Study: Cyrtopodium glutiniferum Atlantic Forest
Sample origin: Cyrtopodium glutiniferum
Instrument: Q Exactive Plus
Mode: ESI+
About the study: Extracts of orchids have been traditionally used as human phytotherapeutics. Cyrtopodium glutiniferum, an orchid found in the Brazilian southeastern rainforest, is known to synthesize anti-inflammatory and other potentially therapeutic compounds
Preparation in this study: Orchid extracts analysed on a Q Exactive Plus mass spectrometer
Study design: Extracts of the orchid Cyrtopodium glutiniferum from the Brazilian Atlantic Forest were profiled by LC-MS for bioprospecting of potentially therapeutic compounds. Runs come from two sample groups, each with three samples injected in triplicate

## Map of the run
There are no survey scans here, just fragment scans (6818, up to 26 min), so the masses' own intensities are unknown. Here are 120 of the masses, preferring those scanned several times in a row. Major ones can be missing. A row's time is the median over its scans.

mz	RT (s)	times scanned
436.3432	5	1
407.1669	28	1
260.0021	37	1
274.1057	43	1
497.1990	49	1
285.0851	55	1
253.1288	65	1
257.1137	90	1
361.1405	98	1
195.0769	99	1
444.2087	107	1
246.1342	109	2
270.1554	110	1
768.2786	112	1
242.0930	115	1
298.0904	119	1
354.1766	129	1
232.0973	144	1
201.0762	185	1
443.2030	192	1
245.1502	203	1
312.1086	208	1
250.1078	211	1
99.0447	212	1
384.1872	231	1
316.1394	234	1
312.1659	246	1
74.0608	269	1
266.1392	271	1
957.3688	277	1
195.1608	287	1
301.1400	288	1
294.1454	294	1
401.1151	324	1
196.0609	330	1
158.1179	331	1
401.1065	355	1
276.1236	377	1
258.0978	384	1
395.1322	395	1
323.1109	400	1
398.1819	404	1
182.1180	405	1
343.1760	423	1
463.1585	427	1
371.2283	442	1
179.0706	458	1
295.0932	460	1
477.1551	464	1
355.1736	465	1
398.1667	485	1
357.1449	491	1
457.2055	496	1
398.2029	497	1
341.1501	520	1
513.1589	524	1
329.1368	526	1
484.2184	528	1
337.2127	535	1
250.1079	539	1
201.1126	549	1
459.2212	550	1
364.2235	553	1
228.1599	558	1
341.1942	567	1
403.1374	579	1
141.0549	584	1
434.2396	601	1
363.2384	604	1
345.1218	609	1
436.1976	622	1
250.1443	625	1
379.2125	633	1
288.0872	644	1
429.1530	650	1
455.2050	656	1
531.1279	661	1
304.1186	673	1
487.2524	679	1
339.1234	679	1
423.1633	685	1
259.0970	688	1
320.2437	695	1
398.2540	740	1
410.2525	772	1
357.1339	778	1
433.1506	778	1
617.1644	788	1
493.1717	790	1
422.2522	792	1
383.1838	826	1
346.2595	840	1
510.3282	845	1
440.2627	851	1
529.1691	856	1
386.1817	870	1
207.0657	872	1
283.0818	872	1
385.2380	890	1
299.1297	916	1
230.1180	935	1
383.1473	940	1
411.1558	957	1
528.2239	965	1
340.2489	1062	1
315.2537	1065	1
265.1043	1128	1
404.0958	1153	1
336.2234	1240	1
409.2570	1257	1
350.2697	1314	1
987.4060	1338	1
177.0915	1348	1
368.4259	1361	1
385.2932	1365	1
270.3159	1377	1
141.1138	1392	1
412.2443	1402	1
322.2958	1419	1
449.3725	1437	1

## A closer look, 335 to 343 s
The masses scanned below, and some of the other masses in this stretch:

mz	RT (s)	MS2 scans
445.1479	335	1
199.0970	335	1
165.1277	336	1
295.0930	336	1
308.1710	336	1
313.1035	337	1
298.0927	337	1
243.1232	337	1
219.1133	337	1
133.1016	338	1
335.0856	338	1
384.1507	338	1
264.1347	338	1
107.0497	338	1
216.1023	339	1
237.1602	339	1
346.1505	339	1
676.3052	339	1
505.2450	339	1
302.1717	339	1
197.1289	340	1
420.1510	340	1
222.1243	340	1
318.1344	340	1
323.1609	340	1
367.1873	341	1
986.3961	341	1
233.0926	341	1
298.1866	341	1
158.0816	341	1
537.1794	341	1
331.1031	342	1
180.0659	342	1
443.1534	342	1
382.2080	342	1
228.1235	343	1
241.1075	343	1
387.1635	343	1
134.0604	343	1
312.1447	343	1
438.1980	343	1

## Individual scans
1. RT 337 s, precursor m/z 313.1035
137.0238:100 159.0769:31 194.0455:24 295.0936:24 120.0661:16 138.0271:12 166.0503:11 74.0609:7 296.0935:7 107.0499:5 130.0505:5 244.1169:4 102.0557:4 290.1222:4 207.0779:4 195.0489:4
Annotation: [M+H]+ of C13H16N2O7; a weak lead is CC(O)C(NC(=O)CNC(=O)c1cccc(O)c1O)C(=O)O or something close to it. Class: Carboxylic acids and derivatives.
Structure candidates for C13H16N2O7 [M+H]+, most likely first:
  CC(O)C(NC(=O)CNC(=O)c1cccc(O)c1O)C(=O)O: 46%
  not listed: 54%
Peak formulas, by exact mass:
  74.0609: C3H8NO+
  102.0557: C4H8NO2+
  107.0499: C7H7O+
  120.0661: C4H10NO3+
  130.0505: C5H8NO3+
  137.0238: C7H5O3+
  159.0769: C6H11N2O3+
  166.0503: C8H8NO3+
  194.0455: C9H8NO4+
  295.0936: C13H15N2O6+

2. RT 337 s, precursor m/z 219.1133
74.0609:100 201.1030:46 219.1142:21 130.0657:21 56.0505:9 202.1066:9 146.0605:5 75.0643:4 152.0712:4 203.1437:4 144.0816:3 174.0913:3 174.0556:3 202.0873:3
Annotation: Likely formula C12H14N2O2 ([M+H]+, ion C12H15N2O2+).
Structure candidates for C12H14N2O2 [M+H]+, most likely first:
  2-(2-hydroxyethylamino)-1-(1H-indol-3-yl)ethanone, O=C(CNCCO)c1c[nH]c2ccccc12: 37%
  not listed: 63%
Peak formulas, by exact mass:
  56.0505: C3H6N+
  74.0609: C3H8NO+
  130.0657: C9H8N+
  146.0605: C9H8NO+
  201.1030: C12H13N2O+
  219.1142: C12H15N2O2+ (precursor)

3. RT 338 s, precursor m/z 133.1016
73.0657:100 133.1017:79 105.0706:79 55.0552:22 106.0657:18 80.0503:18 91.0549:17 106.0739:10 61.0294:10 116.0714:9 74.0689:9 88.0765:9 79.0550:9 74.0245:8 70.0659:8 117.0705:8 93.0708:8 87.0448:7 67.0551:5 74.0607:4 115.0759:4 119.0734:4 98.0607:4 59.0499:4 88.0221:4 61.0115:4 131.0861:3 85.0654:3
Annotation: The ion is C10H13+.

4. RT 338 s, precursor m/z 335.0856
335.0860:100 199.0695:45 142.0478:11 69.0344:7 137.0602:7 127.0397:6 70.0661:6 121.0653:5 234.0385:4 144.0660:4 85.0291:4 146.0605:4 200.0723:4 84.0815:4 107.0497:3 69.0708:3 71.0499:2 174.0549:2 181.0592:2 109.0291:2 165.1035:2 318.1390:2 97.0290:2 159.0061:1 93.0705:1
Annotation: Elutes with scan 1, and together they fit one molecule, C13H16N2O7, as [M+H]+ there and [M+Na]+ here. [M+Na]+ of C13H16N2O7; a weak lead is CC(O)C(NC(=O)CNC(=O)c1cccc(O)c1O)C(=O)O or something close to it. Class: Carboxylic acids and derivatives. This ion alone may not settle the call.
Peak formulas, by exact mass:
  69.0344: C4H5O+
  69.0708: C5H9+
  70.0661: C4H8N+
  84.0815: C5H10N+
  85.0291: C4H5O2+
  107.0497: C7H7O+
  121.0653: C8H9O+
  127.0397: C6H7O3+
  137.0602: C8H9O2+
  142.0478: C4H9NNaO3+
  144.0660: C6H10NO3+
  146.0605: C9H8NO+
  199.0695: C6H12N2NaO4+
  234.0385: C9H9NNaO5+
  335.0860: C13H16N2NaO7+ (precursor)

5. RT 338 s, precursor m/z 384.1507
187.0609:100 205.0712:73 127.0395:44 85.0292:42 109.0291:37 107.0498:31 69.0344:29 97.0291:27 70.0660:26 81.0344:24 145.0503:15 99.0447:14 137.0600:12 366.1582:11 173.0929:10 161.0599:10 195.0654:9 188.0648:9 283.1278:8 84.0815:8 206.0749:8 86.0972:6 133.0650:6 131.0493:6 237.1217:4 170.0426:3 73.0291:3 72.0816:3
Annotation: The ion is C14H26NO11+.
Peak formulas, by exact mass:
  69.0344: C4H5O+
  81.0344: C5H5O+
  85.0292: C4H5O2+
  97.0291: C5H5O2+
  99.0447: C5H7O2+
  107.0498: C7H7O+
  109.0291: C6H5O2+
  127.0395: C6H7O3+
  131.0493: C9H7O+
  133.0650: C9H9O+
  137.0600: C8H9O2+
  145.0503: C6H9O4+
  161.0599: C10H9O2+
  187.0609: C8H11O5+
  195.0654: C10H11O4+
  205.0712: C8H13O6+

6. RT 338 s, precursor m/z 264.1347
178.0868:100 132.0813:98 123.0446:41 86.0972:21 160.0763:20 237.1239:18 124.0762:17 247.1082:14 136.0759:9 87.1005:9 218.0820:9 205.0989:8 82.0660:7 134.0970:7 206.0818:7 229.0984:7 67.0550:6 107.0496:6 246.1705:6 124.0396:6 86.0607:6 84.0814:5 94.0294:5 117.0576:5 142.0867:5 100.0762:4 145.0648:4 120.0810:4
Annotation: Best ion formula, uncertain: C13H18N3O3+.
Peak formulas, by exact mass:
  67.0550: C5H7+
  82.0660: C5H8N+
  84.0814: C5H10N+
  86.0607: C4H8NO+
  86.0972: C5H12N+
  94.0294: C5H4NO+
  100.0762: C5H10NO+
  107.0496: C7H7O+
  120.0810: C8H10N+
  123.0446: C7H7O2+
  124.0396: C6H6NO2+
  124.0762: C7H10NO+
  132.0813: C9H10N+
  134.0970: C9H12N+
  136.0759: C8H10NO+
  142.0867: C7H12NO2+
  145.0648: C10H9O+
  160.0763: C10H10NO+
  178.0868: C10H12NO2+
  205.0989: C11H13N2O2+
  206.0818: C11H12NO3+
  218.0820: C12H12NO3+
  229.0984: C13H13N2O2+
  237.1239: C12H17N2O3+
  247.1082: C13H15N2O3+

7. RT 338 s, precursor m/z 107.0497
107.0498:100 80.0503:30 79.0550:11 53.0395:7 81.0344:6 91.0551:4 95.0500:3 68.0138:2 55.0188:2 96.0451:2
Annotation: The ion is C7H7O+.

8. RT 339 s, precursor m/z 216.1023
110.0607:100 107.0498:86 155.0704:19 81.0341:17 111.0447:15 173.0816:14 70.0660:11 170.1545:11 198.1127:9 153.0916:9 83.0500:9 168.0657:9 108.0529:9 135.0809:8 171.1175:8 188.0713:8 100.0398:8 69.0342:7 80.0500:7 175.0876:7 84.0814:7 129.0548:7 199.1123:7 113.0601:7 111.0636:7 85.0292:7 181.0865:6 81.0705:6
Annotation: Likely formula C13H13NO2 ([M+H]+, ion C13H14NO2+).
Peak formulas, by exact mass:
  69.0342: C4H5O+
  70.0660: C4H8N+
  80.0500: C5H6N+
  81.0341: C5H5O+
  81.0705: C6H9+
  83.0500: C5H7O+
  84.0814: C5H10N+
  85.0292: C4H5O2+
  100.0398: C4H6NO2+
  107.0498: C7H7O+
  110.0607: C6H8NO+
  111.0447: C6H7O2+
  113.0601: C6H9O2+
  135.0809: C9H11O+
  188.0713: C11H10NO2+

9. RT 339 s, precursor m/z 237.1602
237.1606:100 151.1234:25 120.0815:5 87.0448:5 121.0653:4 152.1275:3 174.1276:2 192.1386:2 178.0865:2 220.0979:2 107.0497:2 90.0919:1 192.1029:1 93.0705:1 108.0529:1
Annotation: The ion is C13H21N2O2+.
Peak formulas, by exact mass:
  87.0448: C4H7O2+
  90.0919: C4H12NO+
  107.0497: C7H7O+
  120.0815: C8H10N+
  121.0653: C8H9O+
  151.1234: C9H15N2+
  178.0865: C10H12NO2+
  192.1029: C11H14NO2+
  192.1386: C12H18NO+
  237.1606: C13H21N2O2+ (precursor)

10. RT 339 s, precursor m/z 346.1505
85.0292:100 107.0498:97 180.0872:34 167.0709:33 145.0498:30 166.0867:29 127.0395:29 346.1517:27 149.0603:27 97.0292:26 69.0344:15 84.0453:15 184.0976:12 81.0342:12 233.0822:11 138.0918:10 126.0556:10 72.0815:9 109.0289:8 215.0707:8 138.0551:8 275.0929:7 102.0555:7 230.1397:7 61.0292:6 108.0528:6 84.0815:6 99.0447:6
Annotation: The ion is C15H24NO8+. Class: Organooxygen compounds.
Peak formulas, by exact mass:
  61.0292: C2H5O2+
  69.0344: C4H5O+
  81.0342: C5H5O+
  85.0292: C4H5O2+
  97.0292: C5H5O2+
  99.0447: C5H7O2+
  107.0498: C7H7O+
  109.0289: C6H5O2+
  127.0395: C6H7O3+
  145.0498: C6H9O4+
  149.0603: C9H9O2+
  166.0867: C9H12NO2+
  167.0709: C9H11O3+
  180.0872: C6H14NO5+
  184.0976: C9H14NO3+
  215.0707: C13H11O3+
  230.1397: C11H20NO4+
  233.0822: C13H13O4+
  275.0929: C15H15O5+
  346.1517: C15H24NO8+ (precursor)

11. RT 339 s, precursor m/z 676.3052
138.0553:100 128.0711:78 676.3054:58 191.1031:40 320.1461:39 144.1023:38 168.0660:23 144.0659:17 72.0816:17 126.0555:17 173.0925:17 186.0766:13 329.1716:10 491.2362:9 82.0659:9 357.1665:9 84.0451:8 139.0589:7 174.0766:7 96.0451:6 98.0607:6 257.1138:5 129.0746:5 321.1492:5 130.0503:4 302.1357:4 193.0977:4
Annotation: Likely formula C28H45N5O14 ([M+H]+, ion C28H46N5O14+).
Structure candidates for C28H45N5O14 [M+H]+, most likely first:
  CC(=O)NC1C2OCC(O2)C(O)C1OC(C)C(=O)NC(C(=O)NC(CCC(=O)NC(CCCC(N)C(=O)O)C(=O)O)C(=O)O)C(C)C (in silico): 12%
  not listed: 88%
Peak formulas, by exact mass:
  72.0816: C4H10N+
  82.0659: C5H8N+
  84.0451: C4H6NO+
  96.0451: C5H6NO+
  98.0607: C5H8NO+
  126.0555: C6H8NO2+
  128.0711: C6H10NO2+
  130.0503: C5H8NO3+
  138.0553: C7H8NO2+
  144.0659: C6H10NO3+
  144.1023: C7H14NO2+
  168.0660: C8H10NO3+
  173.0925: C7H13N2O3+
  174.0766: C7H12NO4+
  186.0766: C8H12NO4+
  191.1031: C7H15N2O4+
  257.1138: C11H17N2O5+
  329.1716: C15H25N2O6+
  676.3054: C28H46N5O14+ (precursor)

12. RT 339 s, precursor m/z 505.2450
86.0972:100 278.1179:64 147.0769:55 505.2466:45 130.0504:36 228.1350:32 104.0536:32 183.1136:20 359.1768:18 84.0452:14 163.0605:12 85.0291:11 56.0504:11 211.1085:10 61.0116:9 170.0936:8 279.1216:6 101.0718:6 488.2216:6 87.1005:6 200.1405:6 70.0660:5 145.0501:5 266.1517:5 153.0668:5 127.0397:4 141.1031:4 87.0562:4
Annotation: Likely formula C20H36N6O7S ([M+H]+, ion C20H37N6O7S+). Class: Polypeptides.
Structure candidates for C20H36N6O7S [M+H]+, most likely first:
  CSCCC(NC(=O)C(CC(N)=O)NC(=O)C(N)CC(C)C)C(=O)NC(CCC(N)=O)C(=O)O (in silico): 16%
  not listed: 84%
Peak formulas, by exact mass:
  56.0504: C3H6N+
  61.0116: C2H5S+
  70.0660: C4H8N+
  84.0452: C4H6NO+
  85.0291: C4H5O2+
  86.0972: C5H12N+
  101.0718: C4H9N2O+
  104.0536: C4H10NS+
  130.0504: C5H8NO3+
  145.0501: C6H9O4+
  147.0769: C5H11N2O3+
  153.0668: C7H9N2O2+
  163.0605: C6H11O5+
  170.0936: C7H12N3O2+
  183.1136: C9H15N2O2+
  200.1405: C9H18N3O2+
  211.1085: C10H15N2O3+
  228.1350: C10H18N3O3+
  266.1517: C13H20N3O3+
  278.1179: C10H20N3O4S+
  359.1768: C15H27N4O4S+
  505.2466: C20H37N6O7S+ (precursor)

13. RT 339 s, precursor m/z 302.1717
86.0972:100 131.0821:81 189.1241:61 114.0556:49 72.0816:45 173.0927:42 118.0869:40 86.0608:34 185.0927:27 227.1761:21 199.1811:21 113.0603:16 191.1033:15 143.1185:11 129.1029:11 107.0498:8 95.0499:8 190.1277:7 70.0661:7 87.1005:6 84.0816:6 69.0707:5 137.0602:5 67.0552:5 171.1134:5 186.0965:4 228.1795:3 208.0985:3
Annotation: Likely formula C13H23N3O5 ([M+H]+, ion C13H24N3O5+).
Peak formulas, by exact mass:
  67.0552: C5H7+
  69.0707: C5H9+
  70.0661: C4H8N+
  72.0816: C4H10N+
  84.0816: C5H10N+
  86.0608: C4H8NO+
  86.0972: C5H12N+
  95.0499: C6H7O+
  107.0498: C7H7O+
  113.0603: C6H9O2+
  114.0556: C5H8NO2+
  118.0869: C5H12NO2+
  129.1029: C6H13N2O+
  131.0821: C5H11N2O2+
  137.0602: C8H9O2+
  143.1185: C7H15N2O+
  171.1134: C8H15N2O2+
  173.0927: C7H13N2O3+
  185.0927: C8H13N2O3+
  189.1241: C8H17N2O3+
  191.1033: C7H15N2O4+
  199.1811: C11H23N2O+
  227.1761: C12H23N2O2+

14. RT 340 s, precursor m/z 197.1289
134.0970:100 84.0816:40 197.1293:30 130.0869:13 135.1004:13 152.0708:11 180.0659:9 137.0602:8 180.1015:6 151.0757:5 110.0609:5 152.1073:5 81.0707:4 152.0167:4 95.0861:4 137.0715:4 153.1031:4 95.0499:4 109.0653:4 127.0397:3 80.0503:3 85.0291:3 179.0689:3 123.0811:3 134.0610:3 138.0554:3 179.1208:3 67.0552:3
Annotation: The ion is C10H17N2O2+. Class: Carboxylic acids and derivatives.
Peak formulas, by exact mass:
  81.0707: C6H9+
  84.0816: C5H10N+
  110.0609: C6H8NO+
  130.0869: C6H12NO2+
  134.0970: C9H12N+
  137.0602: C8H9O2+
  151.0757: C9H11O2+
  152.0708: C8H10NO2+
  152.1073: C9H14NO+
  197.1293: C10H17N2O2+ (precursor)

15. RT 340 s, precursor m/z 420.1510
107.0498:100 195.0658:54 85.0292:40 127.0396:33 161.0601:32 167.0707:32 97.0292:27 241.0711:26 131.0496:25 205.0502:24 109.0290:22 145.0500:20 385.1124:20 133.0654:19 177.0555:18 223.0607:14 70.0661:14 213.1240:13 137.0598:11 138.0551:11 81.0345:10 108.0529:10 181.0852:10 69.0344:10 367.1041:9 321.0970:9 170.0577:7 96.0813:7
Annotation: Likely formula C17H22O11 ([M+NH4]+, ion C17H26NO11+).
Peak formulas, by exact mass:
  69.0344: C4H5O+
  81.0345: C5H5O+
  85.0292: C4H5O2+
  97.0292: C5H5O2+
  107.0498: C7H7O+
  109.0290: C6H5O2+
  127.0396: C6H7O3+
  131.0496: C9H7O+
  133.0654: C9H9O+
  137.0598: C8H9O2+
  145.0500: C6H9O4+
  161.0601: C10H9O2+
  167.0707: C9H11O3+
  177.0555: C10H9O3+
  195.0658: C10H11O4+
  205.0502: C11H9O4+
  223.0607: C11H11O5+
  241.0711: C11H13O6+
  367.1041: C17H19O9+

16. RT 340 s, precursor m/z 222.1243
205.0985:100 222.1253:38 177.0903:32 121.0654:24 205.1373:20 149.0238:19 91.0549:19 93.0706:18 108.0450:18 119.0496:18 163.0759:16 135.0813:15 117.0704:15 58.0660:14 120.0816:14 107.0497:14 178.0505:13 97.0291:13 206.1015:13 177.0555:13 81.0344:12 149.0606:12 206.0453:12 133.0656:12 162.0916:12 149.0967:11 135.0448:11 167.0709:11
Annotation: Best ion formula, uncertain: C11H16N3O2+.
Peak formulas, by exact mass:
  58.0660: C3H8N+
  81.0344: C5H5O+
  91.0549: C7H7+
  93.0706: C7H9+
  97.0291: C5H5O2+
  107.0497: C7H7O+
  108.0450: C6H6NO+
  117.0704: C9H9+
  119.0496: C8H7O+
  120.0816: C8H10N+
  121.0654: C8H9O+
  133.0656: C9H9O+
  135.0448: C8H7O2+
  135.0813: C9H11O+
  149.0606: C9H9O2+
  149.0967: C10H13O+
  162.0916: C10H12NO+
  163.0759: C10H11O2+
  177.0903: C9H11N3O+•
  205.0985: C11H13N2O2+
  222.1253: C11H16N3O2+ (precursor)

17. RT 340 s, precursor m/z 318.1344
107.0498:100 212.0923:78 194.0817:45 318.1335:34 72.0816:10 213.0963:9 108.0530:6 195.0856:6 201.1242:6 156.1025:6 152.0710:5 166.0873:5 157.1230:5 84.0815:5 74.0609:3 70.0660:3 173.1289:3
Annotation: Best ion formula, uncertain: C17H20NO5+.
Peak formulas, by exact mass:
  72.0816: C4H10N+
  84.0815: C5H10N+
  107.0498: C7H7O+
  152.0710: C8H10NO2+
  156.1025: C8H14NO2+
  166.0873: C9H12NO2+
  194.0817: C10H12NO3+
  212.0923: C10H14NO4+
  318.1335: C17H20NO5+ (precursor)

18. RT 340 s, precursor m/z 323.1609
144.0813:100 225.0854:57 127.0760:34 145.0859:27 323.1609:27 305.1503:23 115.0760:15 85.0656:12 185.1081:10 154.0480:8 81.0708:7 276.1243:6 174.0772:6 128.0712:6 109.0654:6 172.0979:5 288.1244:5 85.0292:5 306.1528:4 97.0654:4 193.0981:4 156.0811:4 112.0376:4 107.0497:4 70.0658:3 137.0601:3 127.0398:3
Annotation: Likely formula C16H22N2O5 ([M+H]+, ion C16H23N2O5+).
Peak formulas, by exact mass:
  81.0708: C6H9+
  85.0292: C4H5O2+
  85.0656: C5H9O+
  97.0654: C6H9O+
  109.0654: C7H9O+
  115.0760: C6H11O2+
  127.0760: C7H11O2+
  128.0712: C6H10NO2+
  144.0813: C10H10N+
  156.0811: C11H10N+
  172.0979: C8H14NO3+
  174.0772: C7H12NO4+
  185.1081: C12H13N2+
  193.0981: C10H13N2O2+
  276.1243: C15H18NO4+
  288.1244: C16H18NO4+
  305.1503: C16H21N2O4+
  323.1609: C16H23N2O5+ (precursor)

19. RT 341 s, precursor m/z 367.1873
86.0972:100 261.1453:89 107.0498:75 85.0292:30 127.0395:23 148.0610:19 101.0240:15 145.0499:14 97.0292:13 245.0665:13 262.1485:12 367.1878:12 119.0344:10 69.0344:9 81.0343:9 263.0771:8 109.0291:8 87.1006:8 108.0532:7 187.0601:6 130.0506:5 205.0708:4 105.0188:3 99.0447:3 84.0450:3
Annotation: Likely formula C18H26N2O6 ([M+H]+, ion C18H27N2O6+). Class: Carboxylic acids and derivatives.
Peak formulas, by exact mass:
  69.0344: C4H5O+
  81.0343: C5H5O+
  85.0292: C4H5O2+
  86.0972: C5H12N+
  97.0292: C5H5O2+
  101.0240: C4H5O3+
  107.0498: C7H7O+
  109.0291: C6H5O2+
  119.0344: C4H7O4+
  127.0395: C6H7O3+
  130.0506: C5H8NO3+
  145.0499: C6H9O4+
  148.0610: C5H10NO4+
  261.1453: C11H21N2O5+
  367.1878: C18H27N2O6+ (precursor)

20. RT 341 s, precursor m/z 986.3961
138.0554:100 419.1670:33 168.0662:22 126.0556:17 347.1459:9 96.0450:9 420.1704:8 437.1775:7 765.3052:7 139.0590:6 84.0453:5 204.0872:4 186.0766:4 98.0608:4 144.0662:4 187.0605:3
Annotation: Small ions: 168.0662 C8H10NO3+, 138.0554 C7H8NO2+, 126.0556 C6H8NO2+, 96.0450 C5H6NO+.

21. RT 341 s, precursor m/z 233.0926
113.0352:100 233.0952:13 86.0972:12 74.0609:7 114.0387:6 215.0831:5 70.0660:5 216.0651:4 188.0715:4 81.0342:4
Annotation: Likely formula C12H12N2O3 ([M+H]+, ion C12H13N2O3+).
Peak formulas, by exact mass:
  70.0660: C4H8N+
  74.0609: C3H8NO+
  113.0352: C4H5N2O2+
  215.0831: C12H11N2O2+
  233.0952: C12H13N2O3+ (precursor)

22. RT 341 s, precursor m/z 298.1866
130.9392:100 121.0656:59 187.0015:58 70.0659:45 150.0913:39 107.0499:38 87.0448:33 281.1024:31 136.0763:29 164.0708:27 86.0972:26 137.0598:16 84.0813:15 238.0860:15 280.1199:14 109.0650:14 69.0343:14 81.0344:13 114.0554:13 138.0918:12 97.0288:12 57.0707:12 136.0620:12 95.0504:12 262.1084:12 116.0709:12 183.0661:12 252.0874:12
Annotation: Best ion formula, uncertain: C12H28NO7+. This spectrum alone may not be enough to confirm it.
Peak formulas, by exact mass:
  57.0707: C4H9+
  69.0343: C4H5O+
  81.0344: C5H5O+
  87.0448: C4H7O2+
  95.0504: C6H7O+
  97.0288: C5H5O2+
  107.0499: C7H7O+
  109.0650: C7H9O+
  121.0656: C8H9O+
  137.0598: C8H9O2+
  150.0913: C9H12NO+

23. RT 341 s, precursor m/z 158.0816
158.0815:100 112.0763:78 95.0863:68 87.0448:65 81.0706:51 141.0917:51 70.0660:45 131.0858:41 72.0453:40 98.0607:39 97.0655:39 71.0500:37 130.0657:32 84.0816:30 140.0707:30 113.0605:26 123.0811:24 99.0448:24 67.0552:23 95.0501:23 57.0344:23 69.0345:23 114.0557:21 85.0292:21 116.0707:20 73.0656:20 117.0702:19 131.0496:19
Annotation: The ion is C7H12NO3+.
Peak formulas, by exact mass:
  57.0344: C3H5O+
  67.0552: C5H7+
  69.0345: C4H5O+
  70.0660: C4H8N+
  71.0500: C4H7O+
  72.0453: C3H6NO+
  73.0656: C4H9O+
  81.0706: C6H9+
  84.0816: C5H10N+
  85.0292: C4H5O2+
  87.0448: C4H7O2+
  95.0501: C6H7O+
  97.0655: C6H9O+
  98.0607: C5H8NO+
  99.0448: C5H7O2+
  112.0763: C6H10NO+
  113.0605: C6H9O2+
  114.0557: C5H8NO2+
  116.0707: C5H10NO2+
  140.0707: C7H10NO2+
  158.0815: C7H12NO3+ (precursor)

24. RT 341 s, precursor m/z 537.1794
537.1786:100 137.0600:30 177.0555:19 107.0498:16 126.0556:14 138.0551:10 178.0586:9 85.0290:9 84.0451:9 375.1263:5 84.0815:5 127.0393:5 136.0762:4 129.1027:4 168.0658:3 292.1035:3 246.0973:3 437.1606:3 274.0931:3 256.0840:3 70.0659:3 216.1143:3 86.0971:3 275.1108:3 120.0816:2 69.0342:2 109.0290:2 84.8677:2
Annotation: Losses from the precursor: C6H10O5 to 375.1263. Small ions: 136.0762 C8H10NO+, 129.1027 C6H13N2O+, 127.0393 C6H7O3+, 126.0556 C6H8NO2+, 120.0816 C8H10N+, 109.0290 C6H5O2+, 107.0498 C7H7O+, 86.0971 C5H12N+, 85.0290 C4H5O2+, 84.0815 C5H10N+, 84.0451 C4H6NO+, 70.0659 C4H8N+, 69.0342 C4H5O+. Often a marker: 84.0815 (lysine or pipecolate immonium), 84.0451 (glutamate or glutamine fragment); isomers are possible.

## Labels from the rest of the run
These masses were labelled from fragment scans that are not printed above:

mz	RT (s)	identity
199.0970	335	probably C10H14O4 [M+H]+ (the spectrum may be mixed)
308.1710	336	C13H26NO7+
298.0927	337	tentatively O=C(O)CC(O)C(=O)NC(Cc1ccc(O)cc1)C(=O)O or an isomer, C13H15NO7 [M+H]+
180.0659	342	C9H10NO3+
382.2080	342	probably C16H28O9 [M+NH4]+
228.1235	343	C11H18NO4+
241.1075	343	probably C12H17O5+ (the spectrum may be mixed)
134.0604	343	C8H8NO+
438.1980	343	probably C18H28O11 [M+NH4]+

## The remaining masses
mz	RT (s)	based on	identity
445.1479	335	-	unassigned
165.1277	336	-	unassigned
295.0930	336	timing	probably [M+H-H2O]+ of the molecule that gives 313.1035 (tentatively CC(O)C(NC(=O)CNC(=O)c1cccc(O)c1O)C(=O)O or an isomer)
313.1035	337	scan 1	tentatively CC(O)C(NC(=O)CNC(=O)c1cccc(O)c1O)C(=O)O or an isomer, C13H16N2O7 [M+H]+
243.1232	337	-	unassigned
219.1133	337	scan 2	probably C12H14N2O2 [M+H]+
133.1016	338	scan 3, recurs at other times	probably C10H13+ (perhaps background, or a peak's tail)
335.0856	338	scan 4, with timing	probably [M+Na]+ of the molecule that gives 313.1035 (tentatively CC(O)C(NC(=O)CNC(=O)c1cccc(O)c1O)C(=O)O or an isomer)
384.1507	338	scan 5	C14H26NO11+
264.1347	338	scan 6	tentatively C13H18N3O3+
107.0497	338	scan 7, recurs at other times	probably C7H7O+ (perhaps background, or a peak's tail)
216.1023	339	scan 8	probably C13H13NO2 [M+H]+
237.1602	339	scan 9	C13H21N2O2+
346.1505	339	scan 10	C15H24NO8+
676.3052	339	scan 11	probably C28H45N5O14 [M+H]+
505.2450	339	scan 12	probably C20H36N6O7S [M+H]+
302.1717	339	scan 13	probably C13H23N3O5 [M+H]+
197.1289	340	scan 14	C10H17N2O2+
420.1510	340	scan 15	probably C17H22O11 [M+NH4]+
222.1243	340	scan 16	tentatively C11H16N3O2+
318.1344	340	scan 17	tentatively C17H20NO5+
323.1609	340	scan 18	probably C16H22N2O5 [M+H]+
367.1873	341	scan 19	probably C18H26N2O6 [M+H]+
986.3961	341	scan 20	unassigned
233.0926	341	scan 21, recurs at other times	probably C12H12N2O3 [M+H]+ (perhaps background, or a peak's tail)
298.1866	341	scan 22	tentatively C12H28NO7+
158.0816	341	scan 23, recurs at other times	C7H12NO3+ (perhaps background, or a peak's tail)
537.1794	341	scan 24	unassigned
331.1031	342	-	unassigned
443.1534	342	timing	probably [M+Na]+ of the molecule that gives 438.1980 (C18H28O11)
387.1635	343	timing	probably [M+Na]+ of the molecule that gives 382.2080 (C16H28O9)
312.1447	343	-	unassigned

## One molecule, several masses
- At 337 s, 3 masses probably come from one molecule, tentatively CC(O)C(NC(=O)CNC(=O)c1cccc(O)c1O)C(=O)O or an isomer (C13H16N2O7): 313.1035 [M+H]+, 335.0856 [M+Na]+ and 295.0930 [M+H-H2O]+.
- At 342 s, 2 masses probably come from one molecule, C16H28O9: 382.2080 [M+NH4]+ and 387.1635 [M+Na]+.
- At 343 s, 2 masses probably come from one molecule, C18H28O11: 438.1980 [M+NH4]+ and 443.1534 [M+Na]+.